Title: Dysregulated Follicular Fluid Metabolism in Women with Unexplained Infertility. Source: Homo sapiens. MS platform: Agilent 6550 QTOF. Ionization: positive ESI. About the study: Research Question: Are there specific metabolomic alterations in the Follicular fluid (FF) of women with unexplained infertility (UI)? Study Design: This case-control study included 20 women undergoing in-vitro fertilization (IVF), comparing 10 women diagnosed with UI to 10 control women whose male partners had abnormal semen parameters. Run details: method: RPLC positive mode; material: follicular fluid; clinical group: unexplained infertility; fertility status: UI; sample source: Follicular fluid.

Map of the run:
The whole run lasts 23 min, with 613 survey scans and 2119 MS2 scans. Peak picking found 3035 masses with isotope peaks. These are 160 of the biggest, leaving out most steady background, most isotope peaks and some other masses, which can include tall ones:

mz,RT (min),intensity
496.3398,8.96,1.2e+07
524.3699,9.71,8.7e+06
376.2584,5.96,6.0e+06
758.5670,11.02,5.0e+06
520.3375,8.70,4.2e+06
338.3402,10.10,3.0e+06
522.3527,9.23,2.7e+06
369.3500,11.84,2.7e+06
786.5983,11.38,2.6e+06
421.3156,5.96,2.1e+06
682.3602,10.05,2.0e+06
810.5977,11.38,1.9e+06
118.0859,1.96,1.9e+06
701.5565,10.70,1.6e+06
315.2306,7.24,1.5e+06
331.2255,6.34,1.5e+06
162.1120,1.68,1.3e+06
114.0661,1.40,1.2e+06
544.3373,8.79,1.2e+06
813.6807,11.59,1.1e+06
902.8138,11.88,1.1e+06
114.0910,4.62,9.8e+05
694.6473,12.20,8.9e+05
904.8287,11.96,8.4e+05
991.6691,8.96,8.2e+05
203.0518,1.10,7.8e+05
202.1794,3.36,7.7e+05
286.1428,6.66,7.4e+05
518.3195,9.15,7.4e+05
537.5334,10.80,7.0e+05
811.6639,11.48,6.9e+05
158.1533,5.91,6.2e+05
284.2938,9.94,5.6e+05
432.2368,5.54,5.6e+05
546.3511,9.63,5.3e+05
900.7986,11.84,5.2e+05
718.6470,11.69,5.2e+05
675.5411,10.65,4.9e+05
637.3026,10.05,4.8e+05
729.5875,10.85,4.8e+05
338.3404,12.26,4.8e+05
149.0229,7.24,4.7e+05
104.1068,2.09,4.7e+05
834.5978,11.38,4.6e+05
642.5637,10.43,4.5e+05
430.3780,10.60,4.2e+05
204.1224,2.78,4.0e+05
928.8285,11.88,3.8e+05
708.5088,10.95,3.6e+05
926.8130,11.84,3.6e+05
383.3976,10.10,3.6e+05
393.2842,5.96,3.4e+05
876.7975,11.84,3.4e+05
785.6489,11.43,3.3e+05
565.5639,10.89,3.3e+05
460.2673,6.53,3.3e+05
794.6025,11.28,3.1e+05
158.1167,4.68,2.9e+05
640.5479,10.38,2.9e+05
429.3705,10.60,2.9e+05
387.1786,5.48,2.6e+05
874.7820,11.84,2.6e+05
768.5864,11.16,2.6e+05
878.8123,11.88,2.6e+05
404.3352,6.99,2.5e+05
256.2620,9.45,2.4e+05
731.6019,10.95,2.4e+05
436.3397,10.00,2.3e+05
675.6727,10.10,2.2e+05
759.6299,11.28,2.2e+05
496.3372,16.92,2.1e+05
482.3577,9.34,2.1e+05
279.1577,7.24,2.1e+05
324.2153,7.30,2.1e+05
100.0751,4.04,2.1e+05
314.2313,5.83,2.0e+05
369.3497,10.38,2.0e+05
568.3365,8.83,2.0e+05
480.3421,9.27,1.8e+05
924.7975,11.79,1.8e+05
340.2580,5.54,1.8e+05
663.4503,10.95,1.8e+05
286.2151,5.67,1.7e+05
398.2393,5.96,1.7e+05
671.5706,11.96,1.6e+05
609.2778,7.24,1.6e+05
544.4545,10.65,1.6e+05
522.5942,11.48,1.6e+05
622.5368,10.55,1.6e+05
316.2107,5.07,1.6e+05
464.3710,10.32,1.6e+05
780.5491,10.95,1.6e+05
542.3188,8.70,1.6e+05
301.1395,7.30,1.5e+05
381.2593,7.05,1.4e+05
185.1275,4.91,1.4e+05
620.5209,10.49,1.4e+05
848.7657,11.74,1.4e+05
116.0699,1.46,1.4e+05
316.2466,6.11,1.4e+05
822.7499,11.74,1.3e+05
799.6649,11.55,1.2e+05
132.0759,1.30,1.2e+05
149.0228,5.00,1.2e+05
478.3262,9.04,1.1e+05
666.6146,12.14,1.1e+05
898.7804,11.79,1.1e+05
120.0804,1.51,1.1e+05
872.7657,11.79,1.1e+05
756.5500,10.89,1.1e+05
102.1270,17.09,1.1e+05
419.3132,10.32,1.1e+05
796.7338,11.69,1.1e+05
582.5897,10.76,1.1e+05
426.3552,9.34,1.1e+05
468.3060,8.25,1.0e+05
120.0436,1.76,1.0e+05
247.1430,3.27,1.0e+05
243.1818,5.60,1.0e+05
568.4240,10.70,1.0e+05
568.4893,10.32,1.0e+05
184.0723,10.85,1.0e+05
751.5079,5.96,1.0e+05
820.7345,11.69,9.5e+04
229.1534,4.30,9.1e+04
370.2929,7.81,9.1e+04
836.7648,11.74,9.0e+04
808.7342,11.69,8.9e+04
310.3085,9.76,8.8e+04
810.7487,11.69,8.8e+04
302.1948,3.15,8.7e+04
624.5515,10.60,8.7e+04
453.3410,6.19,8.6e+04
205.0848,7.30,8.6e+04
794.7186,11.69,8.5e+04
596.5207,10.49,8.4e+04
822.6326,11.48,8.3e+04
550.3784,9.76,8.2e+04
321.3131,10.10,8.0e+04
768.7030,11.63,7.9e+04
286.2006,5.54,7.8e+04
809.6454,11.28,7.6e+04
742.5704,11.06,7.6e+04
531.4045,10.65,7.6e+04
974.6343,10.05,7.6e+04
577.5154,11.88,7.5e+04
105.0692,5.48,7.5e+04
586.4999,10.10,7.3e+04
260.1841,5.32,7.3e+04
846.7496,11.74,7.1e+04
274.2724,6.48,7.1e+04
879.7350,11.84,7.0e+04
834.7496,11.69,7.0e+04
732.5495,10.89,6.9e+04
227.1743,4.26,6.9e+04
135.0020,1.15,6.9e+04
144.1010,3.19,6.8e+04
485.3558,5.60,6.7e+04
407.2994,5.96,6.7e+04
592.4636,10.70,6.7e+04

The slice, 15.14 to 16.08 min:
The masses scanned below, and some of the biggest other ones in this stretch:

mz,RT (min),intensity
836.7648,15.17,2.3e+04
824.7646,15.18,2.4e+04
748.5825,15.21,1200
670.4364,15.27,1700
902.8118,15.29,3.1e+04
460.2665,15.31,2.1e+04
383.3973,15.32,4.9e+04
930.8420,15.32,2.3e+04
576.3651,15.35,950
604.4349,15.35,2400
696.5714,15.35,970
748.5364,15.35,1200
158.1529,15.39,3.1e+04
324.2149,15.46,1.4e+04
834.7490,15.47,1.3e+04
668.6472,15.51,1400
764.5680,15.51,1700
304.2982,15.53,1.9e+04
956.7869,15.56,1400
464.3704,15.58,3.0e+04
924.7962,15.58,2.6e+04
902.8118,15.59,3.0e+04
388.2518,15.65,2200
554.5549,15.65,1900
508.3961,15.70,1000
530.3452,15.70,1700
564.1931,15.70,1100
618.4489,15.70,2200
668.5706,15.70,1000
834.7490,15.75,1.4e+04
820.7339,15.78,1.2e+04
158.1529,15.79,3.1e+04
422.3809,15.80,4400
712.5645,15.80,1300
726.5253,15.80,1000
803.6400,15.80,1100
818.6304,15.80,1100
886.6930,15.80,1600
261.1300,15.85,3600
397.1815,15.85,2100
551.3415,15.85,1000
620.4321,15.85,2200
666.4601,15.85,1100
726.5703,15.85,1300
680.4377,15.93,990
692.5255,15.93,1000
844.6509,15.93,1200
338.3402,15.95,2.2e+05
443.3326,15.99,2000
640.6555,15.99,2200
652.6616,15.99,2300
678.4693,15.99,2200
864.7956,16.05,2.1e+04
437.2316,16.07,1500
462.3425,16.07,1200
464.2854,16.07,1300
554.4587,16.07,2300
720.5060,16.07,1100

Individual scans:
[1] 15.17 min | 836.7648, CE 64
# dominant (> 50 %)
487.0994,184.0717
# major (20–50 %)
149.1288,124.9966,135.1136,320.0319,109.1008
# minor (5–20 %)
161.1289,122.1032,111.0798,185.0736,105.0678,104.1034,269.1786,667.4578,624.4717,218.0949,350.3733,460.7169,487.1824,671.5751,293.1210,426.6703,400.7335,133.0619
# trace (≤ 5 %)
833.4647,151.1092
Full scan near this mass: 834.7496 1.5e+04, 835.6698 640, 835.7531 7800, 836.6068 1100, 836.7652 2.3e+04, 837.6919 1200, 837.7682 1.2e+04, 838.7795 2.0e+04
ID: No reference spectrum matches. Formula: undetermined. Low-mass fragments fit 111.0798 C7H11O+, 109.1008 C8H13+.

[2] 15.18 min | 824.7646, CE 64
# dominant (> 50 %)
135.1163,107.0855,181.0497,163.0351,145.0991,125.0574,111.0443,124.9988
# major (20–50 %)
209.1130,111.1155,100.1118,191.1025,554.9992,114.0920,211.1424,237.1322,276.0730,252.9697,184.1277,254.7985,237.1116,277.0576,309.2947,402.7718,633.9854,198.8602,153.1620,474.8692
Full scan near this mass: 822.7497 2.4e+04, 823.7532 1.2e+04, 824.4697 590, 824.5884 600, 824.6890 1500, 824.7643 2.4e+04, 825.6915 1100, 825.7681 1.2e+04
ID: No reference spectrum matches. Formula: undetermined. Low-mass fragments fit 135.1163 C10H15+, 111.1155 C8H15+, 107.0855 C8H11+, 100.1118 C6H14N+.

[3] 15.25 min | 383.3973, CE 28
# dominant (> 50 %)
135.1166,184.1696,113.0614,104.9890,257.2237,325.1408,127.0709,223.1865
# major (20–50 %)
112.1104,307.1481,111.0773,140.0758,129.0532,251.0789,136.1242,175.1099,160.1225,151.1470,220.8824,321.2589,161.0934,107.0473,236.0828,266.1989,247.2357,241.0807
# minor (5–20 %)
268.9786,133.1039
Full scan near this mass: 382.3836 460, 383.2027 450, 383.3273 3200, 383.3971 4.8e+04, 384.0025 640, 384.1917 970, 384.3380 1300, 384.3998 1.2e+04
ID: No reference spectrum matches. Formula: undetermined. Low-mass fragments fit 151.1470 C11H19+, 135.1166 C10H15+.

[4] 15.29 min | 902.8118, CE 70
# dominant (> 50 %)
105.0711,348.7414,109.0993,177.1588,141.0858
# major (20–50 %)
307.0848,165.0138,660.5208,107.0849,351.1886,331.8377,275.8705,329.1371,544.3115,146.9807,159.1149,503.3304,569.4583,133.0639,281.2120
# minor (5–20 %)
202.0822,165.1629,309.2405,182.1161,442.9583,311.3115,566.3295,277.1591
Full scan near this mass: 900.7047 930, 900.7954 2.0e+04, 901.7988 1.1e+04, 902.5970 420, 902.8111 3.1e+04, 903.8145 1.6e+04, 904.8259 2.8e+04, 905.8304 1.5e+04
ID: Best ion formula, uncertain: C57H108NO6+. Much of the strong signal is not assigned to this ion.

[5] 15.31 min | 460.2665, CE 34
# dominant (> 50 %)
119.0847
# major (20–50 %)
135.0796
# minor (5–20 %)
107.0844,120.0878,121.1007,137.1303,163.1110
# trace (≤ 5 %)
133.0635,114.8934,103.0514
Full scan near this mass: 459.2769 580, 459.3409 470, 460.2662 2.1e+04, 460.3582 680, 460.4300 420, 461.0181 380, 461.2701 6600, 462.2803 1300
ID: Best ion formula, uncertain: C26H38NO6+. (p = 0.72).
Annotated peaks: 163.1110 C11H15O+ | 135.0796 C9H11O+ | 133.0635 C9H9O+ | 121.1007 C9H13+ | 119.0847 C9H11+ | 107.0844 C8H11+

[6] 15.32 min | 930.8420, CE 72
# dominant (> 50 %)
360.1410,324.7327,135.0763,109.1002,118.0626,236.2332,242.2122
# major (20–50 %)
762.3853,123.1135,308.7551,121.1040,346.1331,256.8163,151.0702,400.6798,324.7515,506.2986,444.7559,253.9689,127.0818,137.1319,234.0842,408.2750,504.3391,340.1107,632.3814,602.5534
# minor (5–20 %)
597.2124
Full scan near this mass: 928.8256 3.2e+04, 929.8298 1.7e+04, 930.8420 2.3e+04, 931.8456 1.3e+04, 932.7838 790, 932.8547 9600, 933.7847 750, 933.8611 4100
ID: Ion formula C59H112NO6+; adduct and structure open. Much of the strong signal is not assigned to this ion.

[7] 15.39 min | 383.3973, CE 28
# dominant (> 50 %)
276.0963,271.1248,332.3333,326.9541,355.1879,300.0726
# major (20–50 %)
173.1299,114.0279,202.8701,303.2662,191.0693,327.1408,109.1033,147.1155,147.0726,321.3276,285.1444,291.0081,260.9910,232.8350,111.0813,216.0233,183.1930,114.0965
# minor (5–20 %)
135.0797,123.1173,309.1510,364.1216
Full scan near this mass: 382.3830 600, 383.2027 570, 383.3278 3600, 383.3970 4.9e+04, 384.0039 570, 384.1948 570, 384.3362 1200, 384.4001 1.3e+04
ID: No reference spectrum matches. Formula: undetermined. Low-mass fragments fit 147.1155 C11H15+, 135.0797 C9H11O+.

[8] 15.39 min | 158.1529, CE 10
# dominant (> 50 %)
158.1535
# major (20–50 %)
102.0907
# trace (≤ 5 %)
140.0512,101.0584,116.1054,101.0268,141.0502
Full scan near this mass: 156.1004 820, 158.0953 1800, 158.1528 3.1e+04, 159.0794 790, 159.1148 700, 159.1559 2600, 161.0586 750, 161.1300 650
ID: Best ion formula, uncertain: C9H20NO+. A better scan would help confirm this. (p = 0.81).
Annotated peaks: 158.1535 C9H20NO+ (precursor) | 116.1054 C6H14NO+ | 102.0907 C5H12NO+

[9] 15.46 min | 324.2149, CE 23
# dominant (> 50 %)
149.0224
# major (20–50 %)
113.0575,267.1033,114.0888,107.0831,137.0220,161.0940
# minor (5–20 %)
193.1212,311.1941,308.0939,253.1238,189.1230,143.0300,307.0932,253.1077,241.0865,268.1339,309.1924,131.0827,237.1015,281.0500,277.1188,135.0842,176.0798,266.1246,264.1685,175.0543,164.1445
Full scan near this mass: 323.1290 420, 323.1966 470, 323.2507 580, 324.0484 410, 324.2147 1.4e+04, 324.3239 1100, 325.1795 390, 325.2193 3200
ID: Best ion formula, uncertain: C18H30NO4+. Much of the strong signal is not assigned to this ion.

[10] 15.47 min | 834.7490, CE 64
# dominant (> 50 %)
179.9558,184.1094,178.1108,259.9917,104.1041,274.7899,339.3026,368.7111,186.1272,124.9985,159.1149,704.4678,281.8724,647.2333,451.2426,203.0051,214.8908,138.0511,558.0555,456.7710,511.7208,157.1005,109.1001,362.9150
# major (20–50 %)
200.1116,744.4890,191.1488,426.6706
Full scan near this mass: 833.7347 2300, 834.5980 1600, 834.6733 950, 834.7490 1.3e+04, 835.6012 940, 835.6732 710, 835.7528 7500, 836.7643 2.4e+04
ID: Best ion formula, uncertain: C52H100NO6+. Much of the strong signal is not assigned to this ion.

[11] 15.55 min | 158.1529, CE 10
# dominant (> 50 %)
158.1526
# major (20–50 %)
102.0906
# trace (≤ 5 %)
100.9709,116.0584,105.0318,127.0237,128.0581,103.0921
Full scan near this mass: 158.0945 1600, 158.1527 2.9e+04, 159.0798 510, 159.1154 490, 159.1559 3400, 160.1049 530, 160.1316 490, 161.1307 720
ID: Best ion formula, uncertain: C9H20NO+. (p = 0.83).
Annotated peaks: 158.1526 C9H20NO+ (precursor) | 102.0906 C5H12NO+

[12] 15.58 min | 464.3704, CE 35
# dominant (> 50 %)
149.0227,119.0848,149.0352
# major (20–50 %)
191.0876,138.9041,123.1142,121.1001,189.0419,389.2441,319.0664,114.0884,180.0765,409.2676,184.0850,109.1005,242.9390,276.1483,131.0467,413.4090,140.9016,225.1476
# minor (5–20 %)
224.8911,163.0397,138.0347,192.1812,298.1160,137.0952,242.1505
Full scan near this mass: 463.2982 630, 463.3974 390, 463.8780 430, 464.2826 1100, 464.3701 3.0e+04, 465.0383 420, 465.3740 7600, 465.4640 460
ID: Best ion formula, uncertain: C28H50NO4+. Much of the strong signal is not assigned to this ion.

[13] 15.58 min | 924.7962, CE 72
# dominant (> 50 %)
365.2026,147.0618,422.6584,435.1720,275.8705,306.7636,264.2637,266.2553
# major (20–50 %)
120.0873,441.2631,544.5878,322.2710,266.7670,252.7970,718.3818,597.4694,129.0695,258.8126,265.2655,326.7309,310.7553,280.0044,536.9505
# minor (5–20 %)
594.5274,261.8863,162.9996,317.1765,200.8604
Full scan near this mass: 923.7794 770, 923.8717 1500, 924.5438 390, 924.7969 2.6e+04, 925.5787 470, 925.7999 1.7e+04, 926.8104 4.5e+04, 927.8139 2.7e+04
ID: Ion formula C57H107NNaO6+; adduct and structure open. This ion alone may not settle the call. Much of the strong signal is not assigned to this ion.

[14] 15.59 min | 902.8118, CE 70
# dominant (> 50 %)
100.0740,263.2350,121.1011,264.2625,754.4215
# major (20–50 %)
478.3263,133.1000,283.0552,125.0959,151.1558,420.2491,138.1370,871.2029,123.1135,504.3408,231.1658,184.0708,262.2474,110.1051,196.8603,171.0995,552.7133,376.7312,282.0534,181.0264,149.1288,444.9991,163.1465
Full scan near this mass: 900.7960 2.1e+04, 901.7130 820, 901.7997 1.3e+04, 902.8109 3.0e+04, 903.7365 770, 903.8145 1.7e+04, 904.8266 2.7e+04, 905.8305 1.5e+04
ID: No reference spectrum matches. Formula: undetermined. Low-mass fragments fit 163.1465 C12H19+, 133.1000 C10H13+, 125.0959 C8H13O+.

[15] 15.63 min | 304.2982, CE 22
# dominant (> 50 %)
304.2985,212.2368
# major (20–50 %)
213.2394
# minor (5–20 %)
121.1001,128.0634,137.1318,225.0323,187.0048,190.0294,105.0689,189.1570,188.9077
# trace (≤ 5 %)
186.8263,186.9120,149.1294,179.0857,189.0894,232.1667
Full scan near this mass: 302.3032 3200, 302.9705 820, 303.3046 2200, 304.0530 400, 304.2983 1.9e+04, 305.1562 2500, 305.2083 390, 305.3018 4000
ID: Tentatively Benzododecinium, CCCCCCCCCCCC[N+](C)(C)Cc1ccccc1 or a related isomer (C21H38N, [M]+). (p = 0.61). Likely class: Benzene and substituted derivatives.
Annotated peaks: 304.2985 C21H38N+ (precursor) | 212.2368 C14H30N+ | 137.1318 C10H17+ | 121.1001 C9H13+ | 105.0689 C8H9+

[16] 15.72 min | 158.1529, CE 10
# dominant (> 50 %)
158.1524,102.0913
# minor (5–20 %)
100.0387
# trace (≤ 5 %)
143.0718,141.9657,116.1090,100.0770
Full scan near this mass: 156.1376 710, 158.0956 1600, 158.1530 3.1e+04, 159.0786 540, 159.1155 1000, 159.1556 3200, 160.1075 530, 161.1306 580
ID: Best ion formula, uncertain: C9H20NO+. A better scan would help confirm this. (p = 0.81).
Annotated peaks: 158.1524 C9H20NO+ (precursor) | 102.0913 C5H12NO+

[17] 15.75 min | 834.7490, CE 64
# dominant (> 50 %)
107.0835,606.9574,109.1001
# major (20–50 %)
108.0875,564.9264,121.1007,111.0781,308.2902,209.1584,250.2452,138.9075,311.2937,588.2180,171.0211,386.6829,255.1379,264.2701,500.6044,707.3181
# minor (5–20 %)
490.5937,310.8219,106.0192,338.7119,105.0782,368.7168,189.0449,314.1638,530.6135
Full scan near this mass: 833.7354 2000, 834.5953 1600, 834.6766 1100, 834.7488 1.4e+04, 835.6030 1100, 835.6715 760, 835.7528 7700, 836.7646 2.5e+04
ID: Best ion formula, uncertain: C52H100NO6+. Much of the strong signal is not assigned to this ion.

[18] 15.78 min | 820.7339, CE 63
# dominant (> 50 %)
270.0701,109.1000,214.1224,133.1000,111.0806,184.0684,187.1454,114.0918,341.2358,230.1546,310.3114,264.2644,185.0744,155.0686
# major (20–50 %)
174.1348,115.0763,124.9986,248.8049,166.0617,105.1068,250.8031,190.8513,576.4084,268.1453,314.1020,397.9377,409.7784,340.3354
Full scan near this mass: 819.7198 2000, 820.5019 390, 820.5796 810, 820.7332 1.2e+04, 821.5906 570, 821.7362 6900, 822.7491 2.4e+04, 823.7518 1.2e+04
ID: Best ion formula, uncertain: C51H98NO6+. This spectrum alone may not be enough to confirm it.

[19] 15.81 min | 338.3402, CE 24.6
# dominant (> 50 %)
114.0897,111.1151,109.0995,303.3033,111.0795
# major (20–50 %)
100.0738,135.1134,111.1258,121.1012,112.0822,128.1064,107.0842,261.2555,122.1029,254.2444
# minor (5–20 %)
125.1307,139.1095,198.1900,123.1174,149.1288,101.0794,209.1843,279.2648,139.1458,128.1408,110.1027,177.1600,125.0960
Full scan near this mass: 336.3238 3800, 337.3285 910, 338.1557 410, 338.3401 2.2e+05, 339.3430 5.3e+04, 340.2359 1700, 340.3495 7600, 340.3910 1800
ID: Ion formula C22H44NO+; adduct and structure open. A better scan would help confirm this. Much of the strong signal is not assigned to this ion.

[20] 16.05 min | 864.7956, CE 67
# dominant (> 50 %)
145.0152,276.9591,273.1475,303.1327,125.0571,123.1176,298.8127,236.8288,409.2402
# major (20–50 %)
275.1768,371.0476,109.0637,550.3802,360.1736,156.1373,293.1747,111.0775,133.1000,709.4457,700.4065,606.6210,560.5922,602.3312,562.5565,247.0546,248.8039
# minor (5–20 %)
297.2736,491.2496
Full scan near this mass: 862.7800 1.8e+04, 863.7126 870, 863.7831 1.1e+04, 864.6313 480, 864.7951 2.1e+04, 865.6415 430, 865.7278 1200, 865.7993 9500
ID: Best ion formula, uncertain: C54H106NO6+.

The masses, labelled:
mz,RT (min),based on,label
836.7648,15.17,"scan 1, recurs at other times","no label (perhaps background, or a peak's tail)"
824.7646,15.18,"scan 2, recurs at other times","no label (perhaps background, or a peak's tail)"
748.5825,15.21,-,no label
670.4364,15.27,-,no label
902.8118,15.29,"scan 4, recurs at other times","tentatively C57H108NO6+ (the spectrum may be mixed) (perhaps background, or a peak's tail)"
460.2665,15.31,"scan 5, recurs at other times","tentatively C26H38NO6+ (perhaps background, or a peak's tail)"
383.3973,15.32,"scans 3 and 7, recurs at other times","no label (perhaps background, or a peak's tail)"
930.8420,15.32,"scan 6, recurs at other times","probably C59H112NO6+ (the spectrum may be mixed) (perhaps background, or a peak's tail)"
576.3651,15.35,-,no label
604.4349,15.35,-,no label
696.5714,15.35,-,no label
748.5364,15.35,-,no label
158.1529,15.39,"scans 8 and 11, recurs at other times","tentatively C9H20NO+ (perhaps background, or a peak's tail)"
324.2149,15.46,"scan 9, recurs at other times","tentatively C18H30NO4+ (the spectrum may be mixed) (perhaps background, or a peak's tail)"
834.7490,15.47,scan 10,tentatively C52H100NO6+ (the spectrum may be mixed)
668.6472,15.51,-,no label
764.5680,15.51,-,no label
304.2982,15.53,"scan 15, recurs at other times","tentatively Benzododecinium or an isomer, C21H38N [M]+, usually a lab contaminant (perhaps background, or a peak's tail)"
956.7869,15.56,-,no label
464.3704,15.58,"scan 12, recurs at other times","tentatively C28H50NO4+ (the spectrum may be mixed) (perhaps background, or a peak's tail)"
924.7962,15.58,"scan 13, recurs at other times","probably C57H107NNaO6+ (the spectrum may be mixed) (perhaps background, or a peak's tail)"
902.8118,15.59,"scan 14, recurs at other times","no label (perhaps background, or a peak's tail)"
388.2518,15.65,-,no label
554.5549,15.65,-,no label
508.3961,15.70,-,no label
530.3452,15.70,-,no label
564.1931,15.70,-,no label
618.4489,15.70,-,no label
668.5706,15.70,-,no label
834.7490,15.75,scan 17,tentatively C52H100NO6+ (the spectrum may be mixed)
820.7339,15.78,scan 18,tentatively C51H98NO6+
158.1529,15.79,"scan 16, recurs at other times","tentatively C9H20NO+ (perhaps background, or a peak's tail)"
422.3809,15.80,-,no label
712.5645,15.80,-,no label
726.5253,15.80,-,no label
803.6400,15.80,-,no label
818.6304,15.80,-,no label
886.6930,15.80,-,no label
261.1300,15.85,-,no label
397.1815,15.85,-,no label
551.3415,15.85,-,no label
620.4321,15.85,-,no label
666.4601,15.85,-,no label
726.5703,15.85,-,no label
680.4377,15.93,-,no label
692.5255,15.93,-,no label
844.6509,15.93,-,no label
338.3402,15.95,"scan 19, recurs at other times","probably C22H44NO+ (the spectrum may be mixed) (perhaps background, or a peak's tail)"
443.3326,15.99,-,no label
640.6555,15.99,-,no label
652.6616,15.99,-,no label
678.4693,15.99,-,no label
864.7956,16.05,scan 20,tentatively C54H106NO6+
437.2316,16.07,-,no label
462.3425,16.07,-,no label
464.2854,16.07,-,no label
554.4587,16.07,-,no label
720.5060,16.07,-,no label